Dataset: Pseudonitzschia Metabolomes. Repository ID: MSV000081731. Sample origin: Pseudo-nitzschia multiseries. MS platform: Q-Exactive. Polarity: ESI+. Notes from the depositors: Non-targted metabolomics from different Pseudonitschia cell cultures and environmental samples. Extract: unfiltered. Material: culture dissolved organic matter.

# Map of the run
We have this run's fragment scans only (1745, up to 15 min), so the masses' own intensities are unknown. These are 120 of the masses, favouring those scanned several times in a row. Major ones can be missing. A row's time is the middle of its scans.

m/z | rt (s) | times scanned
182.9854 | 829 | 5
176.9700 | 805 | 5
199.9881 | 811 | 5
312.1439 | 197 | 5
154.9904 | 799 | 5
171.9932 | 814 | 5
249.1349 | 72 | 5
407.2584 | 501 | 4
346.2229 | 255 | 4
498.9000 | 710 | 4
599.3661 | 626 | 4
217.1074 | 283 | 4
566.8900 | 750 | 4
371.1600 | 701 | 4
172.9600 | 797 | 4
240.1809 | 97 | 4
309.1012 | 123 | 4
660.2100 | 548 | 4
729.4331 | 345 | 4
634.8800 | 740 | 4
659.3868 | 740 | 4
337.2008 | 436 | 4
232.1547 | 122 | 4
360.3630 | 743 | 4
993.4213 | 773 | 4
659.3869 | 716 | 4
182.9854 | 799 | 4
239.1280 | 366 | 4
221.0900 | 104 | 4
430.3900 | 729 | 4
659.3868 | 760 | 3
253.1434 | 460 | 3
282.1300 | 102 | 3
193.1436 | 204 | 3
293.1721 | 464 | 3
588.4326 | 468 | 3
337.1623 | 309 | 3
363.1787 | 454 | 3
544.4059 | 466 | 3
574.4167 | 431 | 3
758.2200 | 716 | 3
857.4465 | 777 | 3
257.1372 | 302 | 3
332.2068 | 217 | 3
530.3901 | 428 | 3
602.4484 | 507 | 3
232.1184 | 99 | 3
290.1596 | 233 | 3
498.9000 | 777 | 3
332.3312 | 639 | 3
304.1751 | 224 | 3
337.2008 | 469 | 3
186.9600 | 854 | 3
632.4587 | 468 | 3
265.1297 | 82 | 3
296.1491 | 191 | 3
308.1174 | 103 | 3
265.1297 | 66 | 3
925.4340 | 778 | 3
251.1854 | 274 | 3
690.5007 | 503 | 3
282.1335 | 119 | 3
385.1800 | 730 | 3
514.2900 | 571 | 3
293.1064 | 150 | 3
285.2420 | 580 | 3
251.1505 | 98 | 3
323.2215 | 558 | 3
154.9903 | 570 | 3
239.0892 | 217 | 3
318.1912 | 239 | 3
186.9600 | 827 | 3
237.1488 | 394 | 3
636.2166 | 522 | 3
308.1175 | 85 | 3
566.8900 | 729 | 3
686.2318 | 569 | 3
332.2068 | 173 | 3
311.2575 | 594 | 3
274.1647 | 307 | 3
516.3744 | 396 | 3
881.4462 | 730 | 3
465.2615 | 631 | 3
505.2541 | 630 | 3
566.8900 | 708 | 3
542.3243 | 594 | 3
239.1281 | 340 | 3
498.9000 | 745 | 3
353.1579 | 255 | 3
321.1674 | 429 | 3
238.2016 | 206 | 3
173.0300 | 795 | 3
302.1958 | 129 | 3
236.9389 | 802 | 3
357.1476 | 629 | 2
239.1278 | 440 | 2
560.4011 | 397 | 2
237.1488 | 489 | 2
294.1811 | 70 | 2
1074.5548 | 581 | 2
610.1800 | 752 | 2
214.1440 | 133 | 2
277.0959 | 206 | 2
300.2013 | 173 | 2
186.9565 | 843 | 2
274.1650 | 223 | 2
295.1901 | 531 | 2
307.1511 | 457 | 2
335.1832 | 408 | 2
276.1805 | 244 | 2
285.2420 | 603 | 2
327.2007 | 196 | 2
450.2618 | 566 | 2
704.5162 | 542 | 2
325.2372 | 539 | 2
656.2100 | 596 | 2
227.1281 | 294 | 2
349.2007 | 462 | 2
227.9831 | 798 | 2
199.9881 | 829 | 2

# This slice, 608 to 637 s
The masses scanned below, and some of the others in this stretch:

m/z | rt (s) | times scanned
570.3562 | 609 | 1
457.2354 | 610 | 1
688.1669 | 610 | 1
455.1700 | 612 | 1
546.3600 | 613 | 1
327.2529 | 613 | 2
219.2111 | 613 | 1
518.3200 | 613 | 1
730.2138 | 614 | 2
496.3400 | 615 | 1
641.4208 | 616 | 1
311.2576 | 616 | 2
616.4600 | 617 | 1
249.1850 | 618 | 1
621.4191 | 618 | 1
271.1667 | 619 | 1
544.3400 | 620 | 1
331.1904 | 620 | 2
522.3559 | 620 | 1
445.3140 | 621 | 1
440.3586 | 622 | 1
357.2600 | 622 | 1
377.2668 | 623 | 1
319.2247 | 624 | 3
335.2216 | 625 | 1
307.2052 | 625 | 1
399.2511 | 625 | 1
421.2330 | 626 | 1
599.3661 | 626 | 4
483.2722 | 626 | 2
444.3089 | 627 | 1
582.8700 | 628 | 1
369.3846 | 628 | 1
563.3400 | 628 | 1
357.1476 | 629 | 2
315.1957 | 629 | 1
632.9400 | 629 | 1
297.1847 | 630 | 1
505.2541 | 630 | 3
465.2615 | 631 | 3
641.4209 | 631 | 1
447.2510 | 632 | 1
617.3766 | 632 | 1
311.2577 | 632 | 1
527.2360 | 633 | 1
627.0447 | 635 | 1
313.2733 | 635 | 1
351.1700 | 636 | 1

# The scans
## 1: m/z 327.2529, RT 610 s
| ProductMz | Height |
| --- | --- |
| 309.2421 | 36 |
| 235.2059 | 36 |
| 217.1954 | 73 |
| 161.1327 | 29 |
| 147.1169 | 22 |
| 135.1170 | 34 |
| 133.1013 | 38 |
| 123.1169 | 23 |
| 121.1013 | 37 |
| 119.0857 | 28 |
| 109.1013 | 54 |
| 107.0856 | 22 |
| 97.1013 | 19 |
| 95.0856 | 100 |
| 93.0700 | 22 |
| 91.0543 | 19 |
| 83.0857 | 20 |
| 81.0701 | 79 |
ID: Ion formula C19H35O4+; adduct and structure open. (p = 1.00).
Fragment ions:
309.2421 C19H33O3+ (loss of H2O)
235.2059 C16H27O+ (loss of C3H8O3)
217.1954 C16H25+
161.1327 C12H17+
147.1169 C11H15+
135.1170 C10H15+ (loss of C9H20O4)
133.1013 C10H13+
123.1169 C9H15+
121.1013 C9H13+
119.0857 C9H11+
109.1013 C8H13+
107.0856 C8H11+
97.1013 C7H13+
95.0856 C7H11+
93.0700 C7H9+
91.0543 C7H7+
83.0857 C6H11+
81.0701 C6H9+

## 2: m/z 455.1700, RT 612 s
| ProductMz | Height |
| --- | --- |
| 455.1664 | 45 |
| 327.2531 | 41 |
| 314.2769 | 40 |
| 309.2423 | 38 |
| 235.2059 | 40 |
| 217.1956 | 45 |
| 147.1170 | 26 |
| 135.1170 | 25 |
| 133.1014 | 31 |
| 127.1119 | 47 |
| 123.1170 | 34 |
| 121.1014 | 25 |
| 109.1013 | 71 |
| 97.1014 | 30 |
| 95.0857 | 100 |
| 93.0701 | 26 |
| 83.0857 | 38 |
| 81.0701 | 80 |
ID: Formula candidates: C25H27O8+, score 0.76. If C25H27O8+: assigned product ions: 147.1170 C11H15+, 135.1170 C10H15+, 133.1014 C10H13+, 127.1119 C8H15O+, 123.1170 C9H15+, 121.1014 C9H13+, 109.1013 C8H13+, 97.1014 C7H13+, 95.0857 C7H11+, 93.0701 C7H9+, 83.0857 C6H11+, 81.0701 C6H9+. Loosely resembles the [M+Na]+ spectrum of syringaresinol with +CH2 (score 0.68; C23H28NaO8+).

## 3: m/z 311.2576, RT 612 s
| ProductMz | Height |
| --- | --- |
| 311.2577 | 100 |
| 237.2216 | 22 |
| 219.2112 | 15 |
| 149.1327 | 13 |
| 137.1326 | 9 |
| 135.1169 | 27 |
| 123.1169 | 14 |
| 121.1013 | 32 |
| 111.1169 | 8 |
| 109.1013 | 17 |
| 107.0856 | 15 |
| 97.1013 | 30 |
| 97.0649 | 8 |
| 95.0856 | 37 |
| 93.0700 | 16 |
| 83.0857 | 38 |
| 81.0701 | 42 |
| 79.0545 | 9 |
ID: Ion formula C19H35O3+; adduct and structure open. (p = 1.00). Likely class: Glycerolipids.
Fragment ions:
311.2577 C19H35O3+ (precursor)
237.2216 C16H29O+ (loss of C3H6O2)
219.2112 C16H27+ (loss of C3H8O3)
149.1327 C11H17+ (loss of C8H18O3)
137.1326 C10H17+ (loss of C9H18O3)
135.1169 C10H15+ (loss of C9H20O3)
123.1169 C9H15+ (loss of C10H20O3)
121.1013 C9H13+ (loss of C10H22O3)
111.1169 C8H15+
109.1013 C8H13+
107.0856 C8H11+
97.1013 C7H13+
97.0649 C6H9O+
95.0856 C7H11+
93.0700 C7H9+
83.0857 C6H11+
81.0701 C6H9+
79.0545 C6H7+

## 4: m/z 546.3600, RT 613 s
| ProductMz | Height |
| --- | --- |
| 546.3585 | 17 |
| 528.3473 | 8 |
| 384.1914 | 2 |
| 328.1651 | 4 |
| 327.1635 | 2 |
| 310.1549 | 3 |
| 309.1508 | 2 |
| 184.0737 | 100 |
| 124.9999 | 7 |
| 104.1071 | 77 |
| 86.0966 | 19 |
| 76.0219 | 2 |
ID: Small ions: 104.1071 C5H14NO+, 86.0966 C5H12N+.

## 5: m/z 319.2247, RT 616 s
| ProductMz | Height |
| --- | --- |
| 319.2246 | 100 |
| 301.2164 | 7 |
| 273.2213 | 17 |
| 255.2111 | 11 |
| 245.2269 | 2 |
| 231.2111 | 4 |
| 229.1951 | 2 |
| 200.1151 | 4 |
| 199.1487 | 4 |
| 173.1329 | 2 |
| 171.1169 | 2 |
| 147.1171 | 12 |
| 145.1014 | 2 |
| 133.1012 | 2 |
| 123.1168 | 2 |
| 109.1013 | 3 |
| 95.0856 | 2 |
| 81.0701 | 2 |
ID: Small ions: 123.1168 C9H15+, 109.1013 C8H13+, 95.0856 C7H11+, 81.0701 C6H9+.

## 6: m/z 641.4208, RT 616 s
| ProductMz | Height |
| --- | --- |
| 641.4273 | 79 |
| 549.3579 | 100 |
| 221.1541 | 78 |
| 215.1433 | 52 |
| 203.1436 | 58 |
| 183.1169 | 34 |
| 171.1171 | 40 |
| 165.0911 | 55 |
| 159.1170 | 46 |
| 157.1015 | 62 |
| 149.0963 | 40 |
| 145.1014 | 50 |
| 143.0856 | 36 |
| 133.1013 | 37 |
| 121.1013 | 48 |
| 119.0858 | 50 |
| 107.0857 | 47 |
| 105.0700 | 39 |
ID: Formula candidates: C42H57O5+, score 0.66. The first would be C42H56O5 as [M+H]+. If C42H57O5+: assigned ions: 549.3579 C35H49O5+, 221.1541 C14H21O2+, 215.1433 C15H19O+, 203.1436 C14H19O+, 183.1169 C14H15+, 171.1171 C13H15+, 165.0911 C10H13O2+, 159.1170 C12H15+, 157.1015 C12H13+, 149.0963 C10H13O+, 145.1014 C11H13+, 143.0856 C11H11+, 133.1013 C10H13+, 121.1013 C9H13+, 119.0858 C9H11+, 107.0857 C8H11+, 105.0700 C8H9+.

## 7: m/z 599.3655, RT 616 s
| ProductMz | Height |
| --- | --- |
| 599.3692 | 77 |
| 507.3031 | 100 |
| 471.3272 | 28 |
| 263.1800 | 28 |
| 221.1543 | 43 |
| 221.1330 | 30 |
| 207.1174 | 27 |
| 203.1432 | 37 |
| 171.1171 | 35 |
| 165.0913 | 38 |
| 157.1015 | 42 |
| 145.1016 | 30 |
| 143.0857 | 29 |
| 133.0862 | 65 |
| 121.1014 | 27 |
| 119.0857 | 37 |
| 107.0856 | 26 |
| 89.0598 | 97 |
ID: Small ions: 171.1171 C13H15+, 157.1015 C12H13+, 145.1016 C11H13+, 143.0857 C11H11+, 133.0862 C6H13O3+, 121.1014 C9H13+, 119.0857 C9H11+, 107.0856 C8H11+, 89.0598 C4H9O2+. Formula candidates: C29H51N4O9+, score 0.23.

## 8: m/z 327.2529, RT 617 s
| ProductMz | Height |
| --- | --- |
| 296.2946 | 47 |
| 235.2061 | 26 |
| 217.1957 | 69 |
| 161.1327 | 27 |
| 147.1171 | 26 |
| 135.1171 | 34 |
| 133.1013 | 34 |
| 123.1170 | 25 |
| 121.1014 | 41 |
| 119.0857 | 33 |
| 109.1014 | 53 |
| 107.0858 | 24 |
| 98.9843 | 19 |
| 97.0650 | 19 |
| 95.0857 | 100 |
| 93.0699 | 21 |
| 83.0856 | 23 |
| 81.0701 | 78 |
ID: A weak lead: MG 16:2, C19H34O4, [M+H]+. (p = 0.68).
Fragment ions:
235.2061 C16H27O+ (loss of C3H8O3)
217.1957 C16H25+
161.1327 C12H17+
147.1171 C11H15+
135.1171 C10H15+ (loss of C9H20O4)
133.1013 C10H13+
123.1170 C9H15+
121.1014 C9H13+
119.0857 C9H11+
109.1014 C8H13+
107.0858 C8H11+
97.0650 C6H9O+
95.0857 C7H11+
93.0699 C7H9+
83.0856 C6H11+
81.0701 C6H9+

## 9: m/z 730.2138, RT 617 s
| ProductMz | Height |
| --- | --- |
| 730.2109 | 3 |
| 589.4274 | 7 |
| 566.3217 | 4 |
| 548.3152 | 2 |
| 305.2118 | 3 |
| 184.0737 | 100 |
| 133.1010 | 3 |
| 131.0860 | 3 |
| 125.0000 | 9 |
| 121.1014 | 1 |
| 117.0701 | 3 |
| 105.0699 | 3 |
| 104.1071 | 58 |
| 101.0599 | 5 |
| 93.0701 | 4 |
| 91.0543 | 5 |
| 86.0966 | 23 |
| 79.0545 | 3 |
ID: Small ions: 104.1071 C5H14NO+, 91.0543 C7H7+, 86.0966 C5H12N+. Formula candidates: C38H36NO14+, score 0.38.

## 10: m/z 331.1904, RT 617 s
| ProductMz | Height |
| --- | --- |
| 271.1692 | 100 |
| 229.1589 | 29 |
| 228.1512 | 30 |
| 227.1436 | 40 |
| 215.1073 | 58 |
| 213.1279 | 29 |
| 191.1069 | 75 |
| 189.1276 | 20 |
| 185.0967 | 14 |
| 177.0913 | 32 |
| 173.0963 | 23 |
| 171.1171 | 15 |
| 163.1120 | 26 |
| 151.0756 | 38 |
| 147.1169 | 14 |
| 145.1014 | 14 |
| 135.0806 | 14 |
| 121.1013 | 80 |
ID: Ion formula C20H27O4+; adduct and structure open. (p = 0.99).
Fragment ions:
271.1692 C18H23O2+ (loss of C2H4O2)
229.1589 C16H21O+ (loss of C4H6O3)
228.1512 C16H20O+•
227.1436 C16H19O+ (loss of C4H8O3)
215.1073 C14H15O2+ (loss of C6H12O2)
213.1279 C15H17O+ (loss of C5H10O3)
191.1069 C12H15O2+ (loss of C8H12O2)
189.1276 C13H17O+ (loss of C7H10O3)
185.0967 C13H13O+ (loss of C7H14O3)
177.0913 C11H13O2+ (loss of C9H14O2)
173.0963 C12H13O+ (loss of C8H14O3)
171.1171 C13H15+ (loss of C7H12O4)
163.1120 C11H15O+ (loss of C9H12O3)
151.0756 C9H11O2+ (loss of C11H16O2)
147.1169 C11H15+ (loss of C9H12O4)
145.1014 C11H13+ (loss of C9H14O4)
135.0806 C9H11O+ (loss of C11H16O3)
121.1013 C9H13+

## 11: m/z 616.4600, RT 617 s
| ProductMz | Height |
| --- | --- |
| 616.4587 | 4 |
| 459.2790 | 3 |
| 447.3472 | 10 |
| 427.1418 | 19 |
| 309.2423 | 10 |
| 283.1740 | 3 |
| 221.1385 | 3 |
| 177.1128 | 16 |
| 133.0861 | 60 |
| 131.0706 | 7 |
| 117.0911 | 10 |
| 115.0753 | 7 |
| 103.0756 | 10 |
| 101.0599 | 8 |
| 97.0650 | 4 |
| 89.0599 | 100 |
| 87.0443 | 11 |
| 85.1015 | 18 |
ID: [M+NH4]+ of C30H62O11; a weak lead is CCCCCCCCCCOCCOCCOCCOCCOCCOCCOCCOCCOCCOCCO or something close to it. (p = 0.58).
Fragment ions:
616.4587 C30H66NO11+ (precursor)
309.2423 C19H33O3+
177.1128 C8H17O4+
133.0861 C6H13O3+
131.0706 C6H11O3+
117.0911 C6H13O2+
115.0753 C6H11O2+
103.0756 C5H11O2+
101.0599 C5H9O2+
89.0599 C4H9O2+
87.0443 C4H7O2+
85.1015 C6H13+

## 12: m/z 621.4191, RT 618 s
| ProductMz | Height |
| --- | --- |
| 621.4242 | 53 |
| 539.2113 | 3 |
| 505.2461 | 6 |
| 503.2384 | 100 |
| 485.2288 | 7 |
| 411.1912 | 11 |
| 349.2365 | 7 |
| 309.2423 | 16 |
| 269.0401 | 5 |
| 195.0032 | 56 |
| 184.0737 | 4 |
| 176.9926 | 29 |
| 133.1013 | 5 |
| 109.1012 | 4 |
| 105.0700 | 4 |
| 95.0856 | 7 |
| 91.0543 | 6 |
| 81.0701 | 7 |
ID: Small ions: 95.0856 C7H11+, 91.0543 C7H7+, 81.0701 C6H9+.

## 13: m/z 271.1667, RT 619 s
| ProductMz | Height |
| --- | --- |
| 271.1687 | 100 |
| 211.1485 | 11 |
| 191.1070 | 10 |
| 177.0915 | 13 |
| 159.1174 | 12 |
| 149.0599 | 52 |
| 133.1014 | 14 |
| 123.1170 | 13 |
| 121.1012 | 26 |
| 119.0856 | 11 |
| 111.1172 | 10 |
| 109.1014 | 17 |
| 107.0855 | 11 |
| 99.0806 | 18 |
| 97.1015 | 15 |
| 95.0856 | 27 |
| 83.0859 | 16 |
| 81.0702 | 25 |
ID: Best ion formula, uncertain: C16H24NaO2+. Another ion of the same compound would help confirm this. (p = 0.86).
Fragment ions:
271.1687 C16H24NaO2+ (precursor)
211.1485 C16H19+
191.1070 C12H15O2+ (loss of C4H9Na)
177.0915 C11H13O2+ (loss of C5H11Na)
159.1174 C12H15+ (loss of C4H9NaO2)
149.0599 C9H9O2+ (loss of C7H15Na)
133.1014 C10H13+ (loss of C6H11NaO2)
123.1170 C9H15+ (loss of C7H9NaO2)
121.1012 C9H13+ (loss of C7H11NaO2)
119.0856 C9H11+ (loss of C7H13NaO2)
111.1172 C8H15+ (loss of C8H9NaO2)
109.1014 C8H13+ (loss of C8H11NaO2)
107.0855 C8H11+ (loss of C8H13NaO2)
99.0806 C6H11O+ (loss of C10H13NaO)
97.1015 C7H13+ (loss of C9H11NaO2)
95.0856 C7H11+ (loss of C9H13NaO2)
83.0859 C6H11+ (loss of C10H13NaO2)
81.0702 C6H9+ (loss of C10H15NaO2)

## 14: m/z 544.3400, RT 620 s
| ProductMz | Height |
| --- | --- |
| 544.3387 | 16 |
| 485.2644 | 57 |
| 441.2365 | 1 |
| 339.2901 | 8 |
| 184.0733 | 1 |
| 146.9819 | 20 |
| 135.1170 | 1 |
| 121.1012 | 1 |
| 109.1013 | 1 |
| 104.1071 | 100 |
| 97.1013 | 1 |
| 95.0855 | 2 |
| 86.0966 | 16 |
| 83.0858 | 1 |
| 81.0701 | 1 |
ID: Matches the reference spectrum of LPC 18:1: C26H52NO7P, ion [M+Na]+.
Fragment ions:
544.3387 C26H52NNaO7P+ (precursor)
485.2644 C23H43NaO7P+ (loss of C3H9N)
441.2365 C21H39NaO6P+ (loss of C5H13NO)
339.2901 C21H39O3+
146.9819 C2H5NaO4P+
135.1170 C10H15+
109.1013 C8H13+
104.1071 C5H14NO+
97.1013 C7H13+
95.0855 C7H11+
86.0966 C5H12N+
83.0858 C6H11+
81.0701 C6H9+

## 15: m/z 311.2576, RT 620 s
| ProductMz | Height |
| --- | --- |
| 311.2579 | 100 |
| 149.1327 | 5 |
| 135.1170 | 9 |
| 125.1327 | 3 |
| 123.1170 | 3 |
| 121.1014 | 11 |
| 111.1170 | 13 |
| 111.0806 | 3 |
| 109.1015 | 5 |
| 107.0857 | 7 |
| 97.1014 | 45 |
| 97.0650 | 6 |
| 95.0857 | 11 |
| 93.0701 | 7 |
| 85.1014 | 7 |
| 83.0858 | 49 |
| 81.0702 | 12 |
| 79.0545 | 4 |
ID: Ion formula C19H35O3+; adduct and structure open. (p = 1.00).
Fragment ions:
311.2579 C19H35O3+ (precursor)
149.1327 C11H17+ (loss of C8H18O3)
135.1170 C10H15+ (loss of C9H20O3)
125.1327 C9H17+ (loss of C10H18O3)
123.1170 C9H15+ (loss of C10H20O3)
121.1014 C9H13+ (loss of C10H22O3)
111.1170 C8H15+
111.0806 C7H11O+
109.1015 C8H13+
107.0857 C8H11+
97.1014 C7H13+
97.0650 C6H9O+
95.0857 C7H11+
93.0701 C7H9+
85.1014 C6H13+
83.0858 C6H11+
81.0702 C6H9+
79.0545 C6H7+

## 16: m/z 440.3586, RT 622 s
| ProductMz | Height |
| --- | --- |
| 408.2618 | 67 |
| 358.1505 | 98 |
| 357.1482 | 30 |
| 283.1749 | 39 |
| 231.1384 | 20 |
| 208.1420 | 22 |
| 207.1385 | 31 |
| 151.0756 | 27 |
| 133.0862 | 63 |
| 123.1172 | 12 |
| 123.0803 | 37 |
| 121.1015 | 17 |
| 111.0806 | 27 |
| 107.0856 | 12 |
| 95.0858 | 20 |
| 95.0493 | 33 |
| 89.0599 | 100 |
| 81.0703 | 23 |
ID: C22H50NO7+; most likely C22H46O7 as [M+NH4]+. No structure assigned. (p = 0.72).
Candidates for C22H46O7 [M+NH4]+, with the chance of each:
CCCCCCCCCCOCCOCCOCCOCCOCCOCCO, p=38%
none of these, p=62%
Fragment ions:
283.1749 C12H27O7+ (loss of C10H23N)
207.1385 C13H19O2+
151.0756 C9H11O2+
133.0862 C6H13O3+
123.1172 C9H15+
123.0803 C8H11O+
121.1015 C9H13+
111.0806 C7H11O+
107.0856 C8H11+
95.0858 C7H11+
95.0493 C6H7O+
89.0599 C4H9O2+
81.0703 C6H9+

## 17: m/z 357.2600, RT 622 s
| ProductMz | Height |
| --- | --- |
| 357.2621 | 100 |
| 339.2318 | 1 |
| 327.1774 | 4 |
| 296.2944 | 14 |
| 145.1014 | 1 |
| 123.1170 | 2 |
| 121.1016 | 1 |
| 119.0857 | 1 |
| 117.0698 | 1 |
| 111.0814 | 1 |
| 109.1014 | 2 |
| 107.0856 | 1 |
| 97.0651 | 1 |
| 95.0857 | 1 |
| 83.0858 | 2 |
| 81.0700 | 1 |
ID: Best ion formula, uncertain: C18H38NaO5+.

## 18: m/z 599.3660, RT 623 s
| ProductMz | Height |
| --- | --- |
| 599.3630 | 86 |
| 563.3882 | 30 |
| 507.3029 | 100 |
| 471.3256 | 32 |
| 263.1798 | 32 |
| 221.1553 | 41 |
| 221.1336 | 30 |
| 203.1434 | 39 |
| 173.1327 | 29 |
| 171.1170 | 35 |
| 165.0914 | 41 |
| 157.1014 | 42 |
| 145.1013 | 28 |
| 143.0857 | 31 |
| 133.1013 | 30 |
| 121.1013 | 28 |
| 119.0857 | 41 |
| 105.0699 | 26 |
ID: Mass differences fit HCl to 563.3882. Small ions: 173.1327 C13H17+, 171.1170 C13H15+, 157.1014 C12H13+, 145.1013 C11H13+, 143.0857 C11H11+, 133.1013 C10H13+, 121.1013 C9H13+, 119.0857 C9H11+, 105.0699 C8H9+.

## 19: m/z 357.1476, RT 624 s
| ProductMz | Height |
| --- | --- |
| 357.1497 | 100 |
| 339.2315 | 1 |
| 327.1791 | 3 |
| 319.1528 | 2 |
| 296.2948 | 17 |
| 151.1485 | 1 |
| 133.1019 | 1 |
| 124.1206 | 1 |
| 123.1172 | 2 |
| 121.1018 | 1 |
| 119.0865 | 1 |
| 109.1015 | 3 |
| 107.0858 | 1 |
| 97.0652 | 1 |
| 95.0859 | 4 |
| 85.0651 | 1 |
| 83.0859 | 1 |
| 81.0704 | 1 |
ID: Small ions: 151.1485 C11H19+, 133.1019 C10H13+, 123.1172 C9H15+, 121.1018 C9H13+, 119.0865 C9H11+, 109.1015 C8H13+, 107.0858 C8H11+, 97.0652 C6H9O+, 95.0859 C7H11+, 85.0651 C5H9O+, 83.0859 C6H11+, 81.0704 C6H9+.

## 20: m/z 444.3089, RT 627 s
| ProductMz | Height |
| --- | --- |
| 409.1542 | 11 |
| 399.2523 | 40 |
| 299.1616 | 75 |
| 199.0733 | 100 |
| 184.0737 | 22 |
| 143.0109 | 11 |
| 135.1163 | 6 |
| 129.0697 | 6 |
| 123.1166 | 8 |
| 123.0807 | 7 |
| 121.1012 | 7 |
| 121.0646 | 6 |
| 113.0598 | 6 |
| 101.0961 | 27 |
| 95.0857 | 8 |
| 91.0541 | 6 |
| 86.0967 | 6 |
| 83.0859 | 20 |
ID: Best ion formula, uncertain: C20H47NO7P+. (p = 0.85).
Fragment ions:
399.2523 C18H40O7P+ (loss of C2H7N)
299.1616 C12H28O6P+ (loss of C8H19NO)
199.0733 C6H16O5P+
184.0737 C5H15NO4P+
143.0109 C2H8O5P+
135.1163 C10H15+
129.0697 C10H9+
123.1166 C9H15+
123.0807 C8H11O+
121.1012 C9H13+
121.0646 C8H9O+
113.0598 C6H9O2+
101.0961 C6H13O+
95.0857 C7H11+
91.0541 C7H7+
83.0859 C6H11+

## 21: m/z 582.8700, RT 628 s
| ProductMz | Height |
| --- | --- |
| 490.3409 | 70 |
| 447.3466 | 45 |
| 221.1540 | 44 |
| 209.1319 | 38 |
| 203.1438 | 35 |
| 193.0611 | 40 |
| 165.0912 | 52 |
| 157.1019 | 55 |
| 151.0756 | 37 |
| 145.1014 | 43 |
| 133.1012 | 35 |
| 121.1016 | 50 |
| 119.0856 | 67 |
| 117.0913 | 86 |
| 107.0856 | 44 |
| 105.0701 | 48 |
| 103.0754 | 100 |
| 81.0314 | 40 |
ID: Small ions: 157.1019 C12H13+, 145.1014 C11H13+, 133.1012 C10H13+, 121.1016 C9H13+, 119.0856 C9H11+, 117.0913 C6H13O2+, 107.0856 C8H11+, 105.0701 C8H9+, 103.0754 C5H11O2+.

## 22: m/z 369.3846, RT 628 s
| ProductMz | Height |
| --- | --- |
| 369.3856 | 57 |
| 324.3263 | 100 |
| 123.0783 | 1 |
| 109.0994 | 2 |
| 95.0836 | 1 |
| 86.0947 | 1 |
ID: [M+H]+ of C23H48N2O; a weak lead is Stearamidopropyl dimethylamine, CCCCCCCCCCCCCCCCCC(=O)NCCCN(C)C or something close to it. (p = 0.52). Likely class: Fatty Acyls.
Candidates for C23H48N2O [M+H]+, with the chance of each:
Stearamidopropyl dimethylamine, CCCCCCCCCCCCCCCCCC(=O)NCCCN(C)C, p=48%
none of these, p=52%
Fragment ions:
369.3856 C23H49N2O+ (precursor)
324.3263 C21H42NO+ (loss of C2H7N)

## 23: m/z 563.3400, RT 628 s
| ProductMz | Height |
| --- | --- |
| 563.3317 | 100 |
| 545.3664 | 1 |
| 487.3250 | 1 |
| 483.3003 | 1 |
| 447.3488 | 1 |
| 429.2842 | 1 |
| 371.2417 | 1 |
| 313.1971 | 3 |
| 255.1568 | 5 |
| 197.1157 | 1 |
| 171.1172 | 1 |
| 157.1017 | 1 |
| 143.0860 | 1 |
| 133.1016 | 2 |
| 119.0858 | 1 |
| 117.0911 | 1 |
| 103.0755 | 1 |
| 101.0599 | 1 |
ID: Small ions: 171.1172 C13H15+, 157.1017 C12H13+, 143.0860 C11H11+, 133.1016 C10H13+, 119.0858 C9H11+, 117.0911 C6H13O2+, 103.0755 C5H11O2+, 101.0599 C5H9O2+.

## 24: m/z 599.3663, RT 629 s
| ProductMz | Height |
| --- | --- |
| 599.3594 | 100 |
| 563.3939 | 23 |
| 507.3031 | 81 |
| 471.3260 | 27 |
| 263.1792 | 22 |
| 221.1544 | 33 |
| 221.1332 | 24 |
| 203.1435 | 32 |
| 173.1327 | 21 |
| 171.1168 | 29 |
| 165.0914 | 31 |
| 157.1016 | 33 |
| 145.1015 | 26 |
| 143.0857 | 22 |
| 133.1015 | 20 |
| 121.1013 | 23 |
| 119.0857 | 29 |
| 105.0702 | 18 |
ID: Small ions: 173.1327 C13H17+, 171.1168 C13H15+, 157.1016 C12H13+, 145.1015 C11H13+, 143.0857 C11H11+, 133.1015 C10H13+, 121.1013 C9H13+, 119.0857 C9H11+, 105.0702 C8H9+. Formula candidates: C29H51N4O9+, score 0.16.

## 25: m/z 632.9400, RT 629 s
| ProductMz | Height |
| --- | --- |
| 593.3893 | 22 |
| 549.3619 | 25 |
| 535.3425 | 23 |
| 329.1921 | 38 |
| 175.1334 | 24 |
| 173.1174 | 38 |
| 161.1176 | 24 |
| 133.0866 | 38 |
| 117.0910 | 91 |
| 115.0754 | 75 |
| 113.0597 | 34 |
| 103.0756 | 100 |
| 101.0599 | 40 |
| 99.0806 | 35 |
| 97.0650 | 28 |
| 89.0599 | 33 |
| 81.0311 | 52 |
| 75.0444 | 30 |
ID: Small ions: 161.1176 C8H17O3+, 133.0866 C6H13O3+, 115.0754 C6H11O2+, 103.0756 C5H11O2+, 101.0599 C5H9O2+, 99.0806 C6H11O+, 97.0650 C6H9O+, 89.0599 C4H9O2+, 75.0444 C3H7O2+.

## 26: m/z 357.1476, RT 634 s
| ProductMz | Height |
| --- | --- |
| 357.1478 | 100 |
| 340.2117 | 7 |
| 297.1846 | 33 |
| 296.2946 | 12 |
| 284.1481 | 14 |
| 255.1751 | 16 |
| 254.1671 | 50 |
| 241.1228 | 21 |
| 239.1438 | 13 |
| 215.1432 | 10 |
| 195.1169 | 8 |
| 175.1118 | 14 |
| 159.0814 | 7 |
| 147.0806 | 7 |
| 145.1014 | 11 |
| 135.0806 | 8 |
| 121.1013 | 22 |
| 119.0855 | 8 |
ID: Small ions: 145.1014 C11H13+, 135.0806 C9H11O+, 121.1013 C9H13+, 119.0855 C9H11+.

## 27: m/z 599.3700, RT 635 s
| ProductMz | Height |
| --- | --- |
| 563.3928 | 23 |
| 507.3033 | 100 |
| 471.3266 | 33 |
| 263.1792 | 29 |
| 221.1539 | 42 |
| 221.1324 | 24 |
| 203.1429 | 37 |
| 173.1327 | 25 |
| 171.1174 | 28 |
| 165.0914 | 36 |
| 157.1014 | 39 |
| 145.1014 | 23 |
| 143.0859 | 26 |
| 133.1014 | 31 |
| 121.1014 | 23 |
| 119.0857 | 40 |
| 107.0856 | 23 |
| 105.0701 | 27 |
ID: Mass differences fit HCl to 563.3928. Small ions: 173.1327 C13H17+, 171.1174 C13H15+, 157.1014 C12H13+, 145.1014 C11H13+, 143.0859 C11H11+, 133.1014 C10H13+, 121.1014 C9H13+, 119.0857 C9H11+, 107.0856 C8H11+, 105.0701 C8H9+.

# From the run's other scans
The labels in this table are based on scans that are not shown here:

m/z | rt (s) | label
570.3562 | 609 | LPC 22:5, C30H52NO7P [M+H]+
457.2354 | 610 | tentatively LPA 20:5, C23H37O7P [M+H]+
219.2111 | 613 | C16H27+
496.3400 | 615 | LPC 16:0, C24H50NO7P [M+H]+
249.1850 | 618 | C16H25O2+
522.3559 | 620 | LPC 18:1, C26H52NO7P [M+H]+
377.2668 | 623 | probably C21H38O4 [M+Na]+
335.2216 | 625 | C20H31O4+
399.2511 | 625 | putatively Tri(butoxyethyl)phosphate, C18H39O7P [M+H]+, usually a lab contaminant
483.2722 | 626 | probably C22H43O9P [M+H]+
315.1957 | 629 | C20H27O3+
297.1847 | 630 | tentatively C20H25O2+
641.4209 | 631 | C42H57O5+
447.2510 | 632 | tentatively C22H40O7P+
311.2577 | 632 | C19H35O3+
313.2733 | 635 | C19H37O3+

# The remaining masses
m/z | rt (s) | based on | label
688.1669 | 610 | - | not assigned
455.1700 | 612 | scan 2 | not assigned
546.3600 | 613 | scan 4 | not assigned
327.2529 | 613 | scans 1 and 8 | tentatively MG 16:2, C19H34O4 [M+H]+
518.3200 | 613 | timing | probably [M+Na]+ of the molecule that gives 496.3400 (LPC 16:0)
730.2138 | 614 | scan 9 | not assigned
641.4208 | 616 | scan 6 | not assigned
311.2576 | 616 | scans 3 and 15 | C19H35O3+
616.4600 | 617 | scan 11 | tentatively CCCCCCCCCCOCCOCCOCCOCCOCCOCCOCCOCCOCCOCCO or an isomer, C30H62O11 [M+NH4]+, usually a lab contaminant
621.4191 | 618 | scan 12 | not assigned
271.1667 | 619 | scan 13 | tentatively C16H24NaO2+
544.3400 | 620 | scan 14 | putatively LPC 18:1, C26H52NO7P [M+Na]+
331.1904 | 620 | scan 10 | C20H27O4+
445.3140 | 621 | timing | probably [M+Na]+ of the molecule that gives 440.3586 (C22H46O7)
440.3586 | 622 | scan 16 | probably C22H46O7 [M+NH4]+
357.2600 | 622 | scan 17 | tentatively C18H38NaO5+
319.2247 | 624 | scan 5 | not assigned
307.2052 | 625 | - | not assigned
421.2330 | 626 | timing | probably [M+Na]+ of the molecule that gives 399.2511 (putatively Tri(butoxyethyl)phosphate), usually a lab contaminant
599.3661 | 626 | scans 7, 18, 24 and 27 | not assigned
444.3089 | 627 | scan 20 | tentatively C20H47NO7P+
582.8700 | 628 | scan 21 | not assigned
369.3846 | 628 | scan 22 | tentatively Stearamidopropyl dimethylamine or an isomer, C23H48N2O [M+H]+, usually a lab contaminant
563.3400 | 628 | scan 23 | not assigned
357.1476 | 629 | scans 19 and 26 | not assigned
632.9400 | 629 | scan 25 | not assigned
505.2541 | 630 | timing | probably [M+Na]+ of the molecule that gives 483.2722 (C22H43O9P)
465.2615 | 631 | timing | probably [M+H-H2O]+ of the molecule that gives 483.2722 (C22H43O9P)
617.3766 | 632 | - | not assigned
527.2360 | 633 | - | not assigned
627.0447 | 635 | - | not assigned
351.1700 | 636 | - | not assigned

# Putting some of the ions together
- At 615 s, 2 masses probably come from one molecule, LPC 16:0 (C24H50NO7P): 496.3400 [M+H]+ and 518.3200 [M+Na]+.
- At 622 s, 2 masses probably come from one molecule, C22H46O7: 440.3586 [M+NH4]+ and 445.3140 [M+Na]+.
- At 625 s, 2 masses probably come from one molecule, putatively Tri(butoxyethyl)phosphate (C18H39O7P), usually a lab contaminant: 399.2511 [M+H]+ and 421.2330 [M+Na]+.
- At 626 s, 3 masses probably come from one molecule, C22H43O9P: 483.2722 [M+H]+, 505.2541 [M+Na]+ and 465.2615 [M+H-H2O]+.